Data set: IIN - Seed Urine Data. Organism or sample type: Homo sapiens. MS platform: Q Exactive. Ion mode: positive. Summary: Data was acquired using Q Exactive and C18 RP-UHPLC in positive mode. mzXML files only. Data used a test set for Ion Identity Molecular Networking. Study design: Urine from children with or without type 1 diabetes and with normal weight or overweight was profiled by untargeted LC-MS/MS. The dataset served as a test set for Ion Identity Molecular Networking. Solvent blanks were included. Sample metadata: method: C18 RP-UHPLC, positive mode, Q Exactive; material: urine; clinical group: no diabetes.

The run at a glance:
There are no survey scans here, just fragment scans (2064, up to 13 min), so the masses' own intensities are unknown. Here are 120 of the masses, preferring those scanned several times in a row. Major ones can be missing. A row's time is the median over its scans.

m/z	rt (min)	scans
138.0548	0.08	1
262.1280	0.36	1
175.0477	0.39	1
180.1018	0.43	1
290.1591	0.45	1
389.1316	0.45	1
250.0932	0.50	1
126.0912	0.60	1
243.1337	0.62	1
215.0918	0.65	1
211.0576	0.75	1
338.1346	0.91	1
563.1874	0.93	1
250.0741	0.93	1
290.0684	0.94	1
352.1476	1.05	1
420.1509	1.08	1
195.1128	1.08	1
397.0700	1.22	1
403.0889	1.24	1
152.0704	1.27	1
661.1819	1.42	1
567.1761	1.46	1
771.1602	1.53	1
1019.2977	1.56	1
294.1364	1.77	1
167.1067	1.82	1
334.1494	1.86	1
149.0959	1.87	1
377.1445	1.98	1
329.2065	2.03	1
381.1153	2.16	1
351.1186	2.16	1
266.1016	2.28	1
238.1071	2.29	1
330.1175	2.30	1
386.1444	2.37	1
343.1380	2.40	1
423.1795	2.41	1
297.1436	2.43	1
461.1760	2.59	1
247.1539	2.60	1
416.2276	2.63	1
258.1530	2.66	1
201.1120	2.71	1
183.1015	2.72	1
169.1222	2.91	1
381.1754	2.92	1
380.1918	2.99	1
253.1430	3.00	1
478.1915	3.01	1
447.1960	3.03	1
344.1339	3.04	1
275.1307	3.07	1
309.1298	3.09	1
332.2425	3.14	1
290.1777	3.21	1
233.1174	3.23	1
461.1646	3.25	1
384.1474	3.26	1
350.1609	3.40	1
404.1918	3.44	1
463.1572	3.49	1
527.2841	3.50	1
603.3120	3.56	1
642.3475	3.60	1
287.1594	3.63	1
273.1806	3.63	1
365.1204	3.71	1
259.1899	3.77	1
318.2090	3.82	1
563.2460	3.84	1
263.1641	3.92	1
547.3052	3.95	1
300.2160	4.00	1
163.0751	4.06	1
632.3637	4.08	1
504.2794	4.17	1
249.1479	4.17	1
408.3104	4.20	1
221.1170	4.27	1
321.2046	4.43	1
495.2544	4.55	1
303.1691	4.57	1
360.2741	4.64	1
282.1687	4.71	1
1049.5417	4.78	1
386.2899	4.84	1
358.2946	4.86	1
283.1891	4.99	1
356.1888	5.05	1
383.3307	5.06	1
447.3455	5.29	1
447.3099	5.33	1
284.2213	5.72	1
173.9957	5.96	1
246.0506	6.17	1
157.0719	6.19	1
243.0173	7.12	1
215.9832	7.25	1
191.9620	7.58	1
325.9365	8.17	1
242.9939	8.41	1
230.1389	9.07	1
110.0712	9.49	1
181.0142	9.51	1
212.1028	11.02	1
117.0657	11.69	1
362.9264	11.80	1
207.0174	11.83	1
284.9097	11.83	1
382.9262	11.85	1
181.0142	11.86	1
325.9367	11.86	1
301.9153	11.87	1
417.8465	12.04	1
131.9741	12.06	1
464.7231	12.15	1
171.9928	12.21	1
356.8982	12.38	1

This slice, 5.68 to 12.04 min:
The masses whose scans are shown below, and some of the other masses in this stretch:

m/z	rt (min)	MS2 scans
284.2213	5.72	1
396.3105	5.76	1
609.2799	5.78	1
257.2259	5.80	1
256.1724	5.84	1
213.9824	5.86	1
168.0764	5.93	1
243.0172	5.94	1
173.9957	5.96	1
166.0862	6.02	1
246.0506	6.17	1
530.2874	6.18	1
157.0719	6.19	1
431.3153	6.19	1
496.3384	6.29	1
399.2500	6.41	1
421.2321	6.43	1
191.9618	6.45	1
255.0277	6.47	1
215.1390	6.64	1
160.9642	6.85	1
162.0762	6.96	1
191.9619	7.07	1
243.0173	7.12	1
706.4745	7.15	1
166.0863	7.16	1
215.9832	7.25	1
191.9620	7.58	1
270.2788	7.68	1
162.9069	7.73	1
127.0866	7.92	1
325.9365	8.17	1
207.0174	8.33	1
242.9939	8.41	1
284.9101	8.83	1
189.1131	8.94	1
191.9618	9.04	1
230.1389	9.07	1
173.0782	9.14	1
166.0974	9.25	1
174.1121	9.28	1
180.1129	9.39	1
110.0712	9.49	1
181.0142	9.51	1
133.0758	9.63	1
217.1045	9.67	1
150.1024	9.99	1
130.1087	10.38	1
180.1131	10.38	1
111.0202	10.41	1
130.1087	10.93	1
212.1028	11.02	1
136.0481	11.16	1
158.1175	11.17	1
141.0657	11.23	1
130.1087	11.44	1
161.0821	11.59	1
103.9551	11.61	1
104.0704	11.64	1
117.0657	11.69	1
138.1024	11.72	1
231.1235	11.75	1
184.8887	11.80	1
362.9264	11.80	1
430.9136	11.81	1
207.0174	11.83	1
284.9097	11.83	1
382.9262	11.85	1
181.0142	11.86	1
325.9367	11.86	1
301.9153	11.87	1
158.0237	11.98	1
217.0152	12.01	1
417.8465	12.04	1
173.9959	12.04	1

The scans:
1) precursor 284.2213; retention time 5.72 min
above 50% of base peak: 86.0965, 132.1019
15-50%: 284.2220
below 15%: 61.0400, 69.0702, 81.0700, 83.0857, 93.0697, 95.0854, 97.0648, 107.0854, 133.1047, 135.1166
Likely formula C16H29NO3 ([M+H]+, ion C16H30NO3+).
Peak formulas, by exact mass: 69.0702 C5H9+; 86.0965 C5H12N+; 93.0697 C7H9+; 95.0854 C7H11+; 97.0648 C6H9O+; 107.0854 C8H11+; 132.1019 C6H14NO2+; 135.1166 C10H15+; 284.2220 precursor

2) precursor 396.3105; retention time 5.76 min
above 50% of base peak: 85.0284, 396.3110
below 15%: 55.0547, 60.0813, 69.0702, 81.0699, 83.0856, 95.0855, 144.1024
Ion formula C23H42NO4+; adduct and structure open.
Peak formulas, by exact mass: 60.0813 C3H10N+; 81.0699 C6H9+; 85.0284 C4H5O2+; 396.3110 precursor

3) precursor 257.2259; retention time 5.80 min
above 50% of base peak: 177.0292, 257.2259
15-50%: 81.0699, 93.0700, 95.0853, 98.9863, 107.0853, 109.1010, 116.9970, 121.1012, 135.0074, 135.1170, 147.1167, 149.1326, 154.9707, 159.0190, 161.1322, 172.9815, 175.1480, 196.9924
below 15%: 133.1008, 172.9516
Best ion formula, uncertain: C19H29+.
Candidates, with the chance of each: 0.10 Androstane-3,17-diol, CC12CCC3C(CCC4CC(O)CCC43C)C1CCC2O as [M+H-2H2O]+; 0.09 Androstenol, CC12C=CCC1C1CCC3CC(O)CCC3(C)C1CC2 as [M+H-H2O]+; 0.08 CC12C=CCC1C1CC=C3CCCCC3(C)C1CC2 as [M+H]+; 0.04 CC12CCC3C(CCC4CCC(O)CC43C)C1CCC2O as [M+H-2H2O]+; 0.69 none of these
Peak formulas, by exact mass: 81.0699 C6H9+; 93.0700 C7H9+; 95.0853 C7H11+; 107.0853 C8H11+; 109.1010 C8H13+; 121.1012 C9H13+; 133.1008 C10H13+; 135.1170 C10H15+; 147.1167 C11H15+; 149.1326 C11H17+; 161.1322 C12H17+; 175.1480 C13H19+; 257.2259 precursor

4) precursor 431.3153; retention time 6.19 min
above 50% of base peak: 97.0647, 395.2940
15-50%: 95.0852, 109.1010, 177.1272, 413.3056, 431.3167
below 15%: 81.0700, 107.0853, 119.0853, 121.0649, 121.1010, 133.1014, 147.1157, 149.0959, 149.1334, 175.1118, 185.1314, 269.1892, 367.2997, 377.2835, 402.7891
C27H42O4, [M+H]+: CC(CCCC(C)C1CCC2C3C(O)CC4=CC(=O)CCC4(C)C3CCC12C)C(=O)O or an isomer (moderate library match). Alternative with the same formula: CC(CCCC(C)C1CCC2C3C(O)C=C4CC(=O)CCC4(C)C3CCC12C)C(=O)O.
Peak formulas, by exact mass: 81.0700 C6H9+; 95.0852 C7H11+; 97.0647 C6H9O+; 107.0853 C8H11+; 109.1010 C8H13+; 119.0853 C9H11+; 121.1010 C9H13+; 133.1014 C10H13+; 149.0959 C10H13O+; 175.1118 C12H15O+; 177.1272 C12H17O+; 269.1892 C19H25O+; 367.2997 C26H39O+; 377.2835 C27H37O+; 395.2940 C27H39O2+; 413.3056 C27H41O3+; 431.3167 precursor

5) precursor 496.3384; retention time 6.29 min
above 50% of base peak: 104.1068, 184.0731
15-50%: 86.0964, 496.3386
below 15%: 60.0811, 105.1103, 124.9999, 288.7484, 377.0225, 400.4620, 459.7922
Level 3: LPC 16:0 | C24H50NO7P | [M+H]+.
Peak formulas, by exact mass: 86.0964 C5H12N+; 104.1068 C5H14NO+; 184.0731 C5H15NO4P+; 496.3386 precursor

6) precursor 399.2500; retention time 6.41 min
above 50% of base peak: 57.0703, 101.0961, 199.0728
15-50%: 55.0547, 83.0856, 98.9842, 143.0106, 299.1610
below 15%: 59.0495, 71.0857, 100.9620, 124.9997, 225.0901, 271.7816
Tri(butoxyethyl)phosphate, CCCCOCCOP(=O)(OCCOCCCC)OCCOCCCC; C18H39O7P, [M+H]+. No standard was run. Class: Organic phosphoric acids and derivatives.
Candidates for C18H39O7P [M+H]+, with the chance of each: 0.97 Tri(butoxyethyl)phosphate, CCCCOCCOP(=O)(OCCOCCCC)OCCOCCCC; 0.03 none of these
Peak formulas, by exact mass: 55.0547 C4H7+; 57.0703 C4H9+ (*CCCC); 59.0495 C3H7O+; 83.0856 C6H11+; 98.9842 H4O4P+; 101.0961 C6H13O+ (*CCOCCCC); 143.0106 C2H8O5P+; 199.0728 C6H16O5P+; 299.1610 C12H28O6P+ (*OP(=O)(OCCOCCCC)OCCOCCCC)

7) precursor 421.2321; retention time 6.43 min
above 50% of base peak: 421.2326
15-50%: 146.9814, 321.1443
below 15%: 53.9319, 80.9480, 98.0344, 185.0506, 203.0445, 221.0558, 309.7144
Comes out with scan 6, and together they fit one molecule, C18H39O7P, as [M+H]+ there and [M+Na]+ here. That would make the ion C18H39NaO7P+.
Candidates for C18H39O7P [M+Na]+, with the chance of each: 0.17 Tri(butoxyethyl)phosphate, CCCCOCCOP(=O)(OCCOCCCC)OCCOCCCC; 0.83 none of these
Peak formulas, by exact mass: 146.9814 C2H5NaO4P+; 203.0445 C6H13NaO4P+; 221.0558 C6H15NaO5P+; 321.1443 C12H27NaO6P+; 421.2326 precursor

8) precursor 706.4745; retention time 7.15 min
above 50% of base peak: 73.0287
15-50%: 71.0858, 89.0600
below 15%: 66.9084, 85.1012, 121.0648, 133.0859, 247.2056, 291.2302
Likely formula C36H64O12 ([M+NH4]+, ion C36H68NO12+).
Candidates for C36H64O12 [M+NH4]+, with the chance of each: 0.15 CCCCCCCCCc1ccc(OCCOCCOCCOCCOCCOCCOCCOCCOCCOCCOC=O)cc1 (in silico); 0.08 CCCCCCCCCc1ccc(OCCOCCOCCOCCOCCOCCOCCOCCOCCOCC(=O)OC)cc1; 0.07 CCCCCCCCCc1ccc(OCCOCCOCCOCCOCCOCCOCCOCCOCCOCCC(=O)O)cc1; 0.70 none of these
Peak formulas, by exact mass: 71.0858 C5H11+; 73.0287 C3H5O2+; 85.1012 C6H13+; 89.0600 C4H9O2+; 121.0648 C8H9O+; 133.0859 C6H13O3+; 247.2056 C17H27O+; 291.2302 C19H31O2+

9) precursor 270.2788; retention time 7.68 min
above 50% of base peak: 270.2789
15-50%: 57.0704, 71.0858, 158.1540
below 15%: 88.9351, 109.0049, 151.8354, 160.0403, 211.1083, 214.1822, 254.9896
Best ion formula, uncertain: C17H36NO+. A better scan would help confirm this.
Candidates for C17H35NO [M+H]+, with the chance of each: 0.09 Capsi-amide, CC(=O)NCCCCCCCCCCCCC(C)C; 0.05 N-Methyl hexadecanamide, CCCCCCCCCCCCCCCC(=O)NC; 0.03 7-methyl-N-octyloctanamide, CCCCCCCCNC(=O)CCCCCC(C)C; 0.83 none of these
Peak formulas, by exact mass: 57.0704 C4H9+; 71.0858 C5H11+; 158.1540 C9H20NO+; 270.2789 precursor

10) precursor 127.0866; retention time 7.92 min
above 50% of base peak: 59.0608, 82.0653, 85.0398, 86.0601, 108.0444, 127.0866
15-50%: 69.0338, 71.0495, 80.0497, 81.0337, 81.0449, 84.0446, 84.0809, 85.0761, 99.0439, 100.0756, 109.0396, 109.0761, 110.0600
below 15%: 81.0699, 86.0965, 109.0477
Ion formula C6H11N2O+; adduct and structure open.
Peak formulas, by exact mass: 59.0608 C2H7N2+; 69.0338 C4H5O+; 71.0495 C4H7O+; 80.0497 C5H6N+; 81.0337 C5H5O+; 81.0449 C4H5N2+; 82.0653 C5H8N+; 84.0446 C4H6NO+; 84.0809 C5H10N+; 85.0398 C3H5N2O+; 85.0761 C4H9N2+; 86.0601 C4H8NO+; 100.0756 C5H10NO+; 109.0761 C6H9N2+; 110.0600 C6H8NO+; 127.0866 precursor

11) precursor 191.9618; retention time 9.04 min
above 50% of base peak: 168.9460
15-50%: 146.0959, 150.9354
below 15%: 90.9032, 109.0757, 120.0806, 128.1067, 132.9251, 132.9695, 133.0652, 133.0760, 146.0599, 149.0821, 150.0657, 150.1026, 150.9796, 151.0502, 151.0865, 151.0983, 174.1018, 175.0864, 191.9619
Reads as iron adduct ion (FeC3H7N3OCl+).

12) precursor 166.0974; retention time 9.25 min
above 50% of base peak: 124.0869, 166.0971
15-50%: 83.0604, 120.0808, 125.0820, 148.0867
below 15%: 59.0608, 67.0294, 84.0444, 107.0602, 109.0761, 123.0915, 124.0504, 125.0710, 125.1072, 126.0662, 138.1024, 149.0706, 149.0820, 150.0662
Ion formula C8H12N3O+; adduct and structure open.
Peak formulas, by exact mass: 59.0608 C2H7N2+; 83.0604 C4H7N2+; 84.0444 C4H6NO+; 107.0602 C6H7N2+; 123.0915 C7H11N2+; 124.0869 C6H10N3+; 125.0710 C6H9N2O+; 148.0867 C8H10N3+; 149.0706 C8H9N2O+; 166.0971 precursor

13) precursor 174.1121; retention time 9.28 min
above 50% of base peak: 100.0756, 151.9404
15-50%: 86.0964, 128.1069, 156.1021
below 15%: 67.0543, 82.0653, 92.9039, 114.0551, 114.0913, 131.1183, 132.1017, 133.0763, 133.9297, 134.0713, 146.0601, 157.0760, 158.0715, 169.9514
Likely formula C8H15NO3 ([M+H]+, ion C8H16NO3+).

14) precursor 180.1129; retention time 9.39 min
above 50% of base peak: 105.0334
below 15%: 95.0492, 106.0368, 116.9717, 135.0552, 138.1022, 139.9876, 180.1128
Likely formula C9H13N3O ([M+H]+, ion C9H14N3O+).
Peak formulas, by exact mass: 105.0334 C7H5O+; 135.0552 C7H7N2O+; 138.1022 C7H12N3+; 180.1128 precursor

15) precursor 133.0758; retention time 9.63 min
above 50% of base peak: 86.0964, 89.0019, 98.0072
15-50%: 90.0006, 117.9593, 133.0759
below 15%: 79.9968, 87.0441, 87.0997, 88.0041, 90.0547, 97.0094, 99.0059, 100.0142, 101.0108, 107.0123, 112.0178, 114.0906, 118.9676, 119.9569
Best ion formula, uncertain: C8H9N2+. This ion alone may not settle the call. Much of the strong signal is not assigned to this ion.

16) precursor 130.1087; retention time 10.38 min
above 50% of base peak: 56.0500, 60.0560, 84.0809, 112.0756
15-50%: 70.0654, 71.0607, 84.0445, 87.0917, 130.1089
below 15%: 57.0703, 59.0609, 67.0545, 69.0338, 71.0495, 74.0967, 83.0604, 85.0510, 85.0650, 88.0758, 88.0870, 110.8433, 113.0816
Likely formula C4H11N5 ([M+H]+, ion C4H12N5+).

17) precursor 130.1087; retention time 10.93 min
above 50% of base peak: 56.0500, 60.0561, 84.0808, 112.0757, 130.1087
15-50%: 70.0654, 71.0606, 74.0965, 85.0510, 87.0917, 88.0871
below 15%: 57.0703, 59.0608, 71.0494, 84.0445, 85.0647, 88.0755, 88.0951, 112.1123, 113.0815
Likely formula C4H11N5 ([M+H]+, ion C4H12N5+).

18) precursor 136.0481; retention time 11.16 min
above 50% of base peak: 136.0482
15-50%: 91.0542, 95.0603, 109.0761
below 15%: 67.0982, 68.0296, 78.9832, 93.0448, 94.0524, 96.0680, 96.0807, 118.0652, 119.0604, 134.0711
Ion formula C4H7N3NaO+; adduct and structure open. This ion alone may not settle the call.

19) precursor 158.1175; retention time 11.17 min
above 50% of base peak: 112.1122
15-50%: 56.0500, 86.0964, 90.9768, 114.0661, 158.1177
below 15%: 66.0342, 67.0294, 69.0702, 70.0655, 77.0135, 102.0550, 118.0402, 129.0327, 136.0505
Likely formula C8H15NO2 ([M+H]+, ion C8H16NO2+).
Peak formulas, by exact mass: 56.0500 C3H6N+; 66.0342 C4H4N+; 69.0702 C5H9+; 70.0655 C4H8N+; 86.0964 C5H12N+; 102.0550 C4H8NO2+; 112.1122 C7H14N+; 158.1177 precursor

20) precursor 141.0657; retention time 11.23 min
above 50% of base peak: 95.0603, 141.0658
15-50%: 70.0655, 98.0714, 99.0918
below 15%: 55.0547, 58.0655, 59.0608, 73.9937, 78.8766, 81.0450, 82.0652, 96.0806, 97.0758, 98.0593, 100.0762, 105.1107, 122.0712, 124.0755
Likely formula C6H8N2O2 ([M+H]+, ion C6H9N2O2+).
Candidates for C6H8N2O2 [M+H]+, with the chance of each: 0.44 Methylimidazoleacetic acid, Cn1cnc(CC(=O)O)c1; 0.08 imidazole propionate, O=C(O)CCc1c[nH]cn1; 0.48 none of these
Peak formulas, by exact mass: 55.0547 C4H7+; 58.0655 C3H8N+; 59.0608 C2H7N2+; 70.0655 C4H8N+; 81.0450 C4H5N2+; 82.0652 C5H8N+; 95.0603 C5H7N2+; 97.0758 C5H9N2+; 98.0593 C5H8NO+; 141.0658 precursor

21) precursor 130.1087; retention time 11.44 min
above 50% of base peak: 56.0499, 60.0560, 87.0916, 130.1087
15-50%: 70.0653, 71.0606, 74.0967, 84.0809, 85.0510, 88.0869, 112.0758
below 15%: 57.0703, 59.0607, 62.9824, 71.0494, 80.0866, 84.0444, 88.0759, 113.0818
Likely formula C4H11N5 ([M+H]+, ion C4H12N5+). Class: Organonitrogen compounds.
Peak formulas, by exact mass: 71.0606 C3H7N2+; 88.0869 C3H10N3+; 130.1087 precursor

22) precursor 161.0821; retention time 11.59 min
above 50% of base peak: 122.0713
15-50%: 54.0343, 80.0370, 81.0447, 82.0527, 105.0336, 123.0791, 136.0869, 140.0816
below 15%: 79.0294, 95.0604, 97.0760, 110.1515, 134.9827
Level 3: related to the [M+H-H2O]+ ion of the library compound, CCc1noc(C2CN=CNC2)n1, with -H2 (-2.0157 Da). That gives C8H9N4+. Treat the relationship as a lead only.
Peak formulas, by exact mass: 54.0343 C3H4N+; 79.0294 C4H3N2+; 80.0370 C4H4N2+•; 81.0447 C4H5N2+; 95.0604 C5H7N2+; 122.0713 C6H8N3+

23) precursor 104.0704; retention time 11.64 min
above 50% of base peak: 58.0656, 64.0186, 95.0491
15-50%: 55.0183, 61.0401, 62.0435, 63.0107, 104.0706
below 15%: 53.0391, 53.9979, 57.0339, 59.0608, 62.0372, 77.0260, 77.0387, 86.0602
Likely formula C4H9NO2 ([M+H]+, ion C4H10NO2+). Much of the strong signal is not assigned to this ion.

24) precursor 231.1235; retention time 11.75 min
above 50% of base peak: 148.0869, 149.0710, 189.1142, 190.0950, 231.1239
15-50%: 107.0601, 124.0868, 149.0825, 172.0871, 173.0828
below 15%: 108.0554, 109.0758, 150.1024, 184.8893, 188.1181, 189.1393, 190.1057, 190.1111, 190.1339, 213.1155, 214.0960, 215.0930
Ion formula C12H15N4O+; adduct and structure open.
Peak formulas, by exact mass: 107.0601 C6H7N2+; 108.0554 C5H6N3+; 109.0758 C6H9N2+; 124.0868 C6H10N3+; 148.0869 C8H10N3+; 149.0710 C8H9N2O+; 149.0825 C7H9N4+; 150.1024 C8H12N3+; 172.0871 C10H10N3+; 173.0828 C9H9N4+; 188.1181 C11H14N3+; 189.1142 C10H13N4+; 215.0930 C11H11N4O+; 231.1239 precursor

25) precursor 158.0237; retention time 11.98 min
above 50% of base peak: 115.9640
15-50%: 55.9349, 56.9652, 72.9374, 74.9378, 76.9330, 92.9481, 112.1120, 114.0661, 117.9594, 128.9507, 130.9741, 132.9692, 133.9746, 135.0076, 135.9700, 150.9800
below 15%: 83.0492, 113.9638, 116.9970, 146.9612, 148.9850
Reads as inorganic or metal-containing ion.

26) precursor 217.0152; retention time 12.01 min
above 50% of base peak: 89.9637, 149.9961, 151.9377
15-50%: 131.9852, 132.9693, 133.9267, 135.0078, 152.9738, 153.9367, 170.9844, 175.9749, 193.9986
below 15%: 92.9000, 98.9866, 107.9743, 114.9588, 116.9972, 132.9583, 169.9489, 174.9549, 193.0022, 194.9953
Reads as inorganic or metal-containing ion.

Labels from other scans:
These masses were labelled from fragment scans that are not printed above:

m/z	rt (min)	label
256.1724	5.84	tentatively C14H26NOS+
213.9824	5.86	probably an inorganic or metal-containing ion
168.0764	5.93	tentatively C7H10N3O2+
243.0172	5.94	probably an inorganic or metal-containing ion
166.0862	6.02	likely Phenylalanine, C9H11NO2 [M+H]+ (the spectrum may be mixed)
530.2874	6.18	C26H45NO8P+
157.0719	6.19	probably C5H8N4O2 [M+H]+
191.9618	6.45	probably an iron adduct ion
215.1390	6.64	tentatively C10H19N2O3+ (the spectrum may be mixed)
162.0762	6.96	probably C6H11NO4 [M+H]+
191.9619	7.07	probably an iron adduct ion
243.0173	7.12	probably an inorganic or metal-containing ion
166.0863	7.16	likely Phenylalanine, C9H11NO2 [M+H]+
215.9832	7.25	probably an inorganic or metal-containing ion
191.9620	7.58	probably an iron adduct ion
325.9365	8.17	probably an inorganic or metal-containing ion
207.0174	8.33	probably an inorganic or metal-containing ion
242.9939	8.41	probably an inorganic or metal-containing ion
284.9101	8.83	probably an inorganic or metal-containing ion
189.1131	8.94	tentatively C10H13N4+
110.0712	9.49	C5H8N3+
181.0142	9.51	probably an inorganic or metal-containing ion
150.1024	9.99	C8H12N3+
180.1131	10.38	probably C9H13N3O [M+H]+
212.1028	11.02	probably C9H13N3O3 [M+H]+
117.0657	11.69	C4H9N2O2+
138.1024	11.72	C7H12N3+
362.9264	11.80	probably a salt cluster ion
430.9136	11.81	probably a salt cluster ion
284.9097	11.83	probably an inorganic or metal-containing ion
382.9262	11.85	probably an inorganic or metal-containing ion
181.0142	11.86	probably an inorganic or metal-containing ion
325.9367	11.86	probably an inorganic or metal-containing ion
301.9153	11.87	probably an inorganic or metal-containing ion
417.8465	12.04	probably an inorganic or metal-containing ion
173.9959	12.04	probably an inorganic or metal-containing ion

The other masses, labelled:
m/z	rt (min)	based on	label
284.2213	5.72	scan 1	probably C16H29NO3 [M+H]+
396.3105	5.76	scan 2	C23H42NO4+
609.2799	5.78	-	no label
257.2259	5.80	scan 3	tentatively C19H29+
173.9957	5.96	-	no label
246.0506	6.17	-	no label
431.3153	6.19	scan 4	tentatively CC(CCCC(C)C1CCC2C3C(O)CC4=CC(=O)CCC4(C)C3CCC12C)C(=O)O or an isomer, C27H42O4 [M+H]+
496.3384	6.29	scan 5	LPC 16:0, C24H50NO7P [M+H]+
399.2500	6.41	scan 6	Tri(butoxyethyl)phosphate, C18H39O7P [M+H]+, usually a lab contaminant
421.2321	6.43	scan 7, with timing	probably [M+Na]+ of the molecule that gives 399.2500 (Tri(butoxyethyl)phosphate), usually a lab contaminant
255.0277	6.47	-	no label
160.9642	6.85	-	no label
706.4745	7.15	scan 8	probably C36H64O12 [M+NH4]+
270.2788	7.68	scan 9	tentatively C17H36NO+
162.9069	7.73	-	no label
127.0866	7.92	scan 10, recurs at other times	C6H11N2O+ (perhaps background, or a peak's tail)
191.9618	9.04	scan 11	probably an iron adduct ion
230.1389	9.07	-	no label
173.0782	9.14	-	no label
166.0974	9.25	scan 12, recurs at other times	C8H12N3O+ (perhaps background, or a peak's tail)
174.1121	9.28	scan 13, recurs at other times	probably C8H15NO3 [M+H]+ (perhaps background, or a peak's tail)
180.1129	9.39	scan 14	probably C9H13N3O [M+H]+
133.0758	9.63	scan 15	tentatively C8H9N2+ (the spectrum may be mixed)
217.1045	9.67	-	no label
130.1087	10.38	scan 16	probably C4H11N5 [M+H]+
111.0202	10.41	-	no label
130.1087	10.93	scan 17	probably C4H11N5 [M+H]+
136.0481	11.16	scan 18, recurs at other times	probably C4H7N3NaO+ (perhaps background, or a peak's tail)
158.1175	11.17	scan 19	probably C8H15NO2 [M+H]+
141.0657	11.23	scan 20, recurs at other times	probably C6H8N2O2 [M+H]+ (perhaps background, or a peak's tail)
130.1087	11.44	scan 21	probably C4H11N5 [M+H]+
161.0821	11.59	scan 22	C8H9N4+
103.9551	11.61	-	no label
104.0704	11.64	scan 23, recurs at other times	probably C4H9NO2 [M+H]+ (the spectrum may be mixed) (perhaps background, or a peak's tail)
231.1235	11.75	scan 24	C12H15N4O+
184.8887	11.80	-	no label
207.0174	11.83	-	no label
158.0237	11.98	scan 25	probably an inorganic or metal-containing ion
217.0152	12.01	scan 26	probably an inorganic or metal-containing ion

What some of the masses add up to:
- At 6.41 min, 2 masses probably come from one molecule, Tri(butoxyethyl)phosphate (C18H39O7P), usually a lab contaminant: 399.2500 [M+H]+ and 421.2321 [M+Na]+.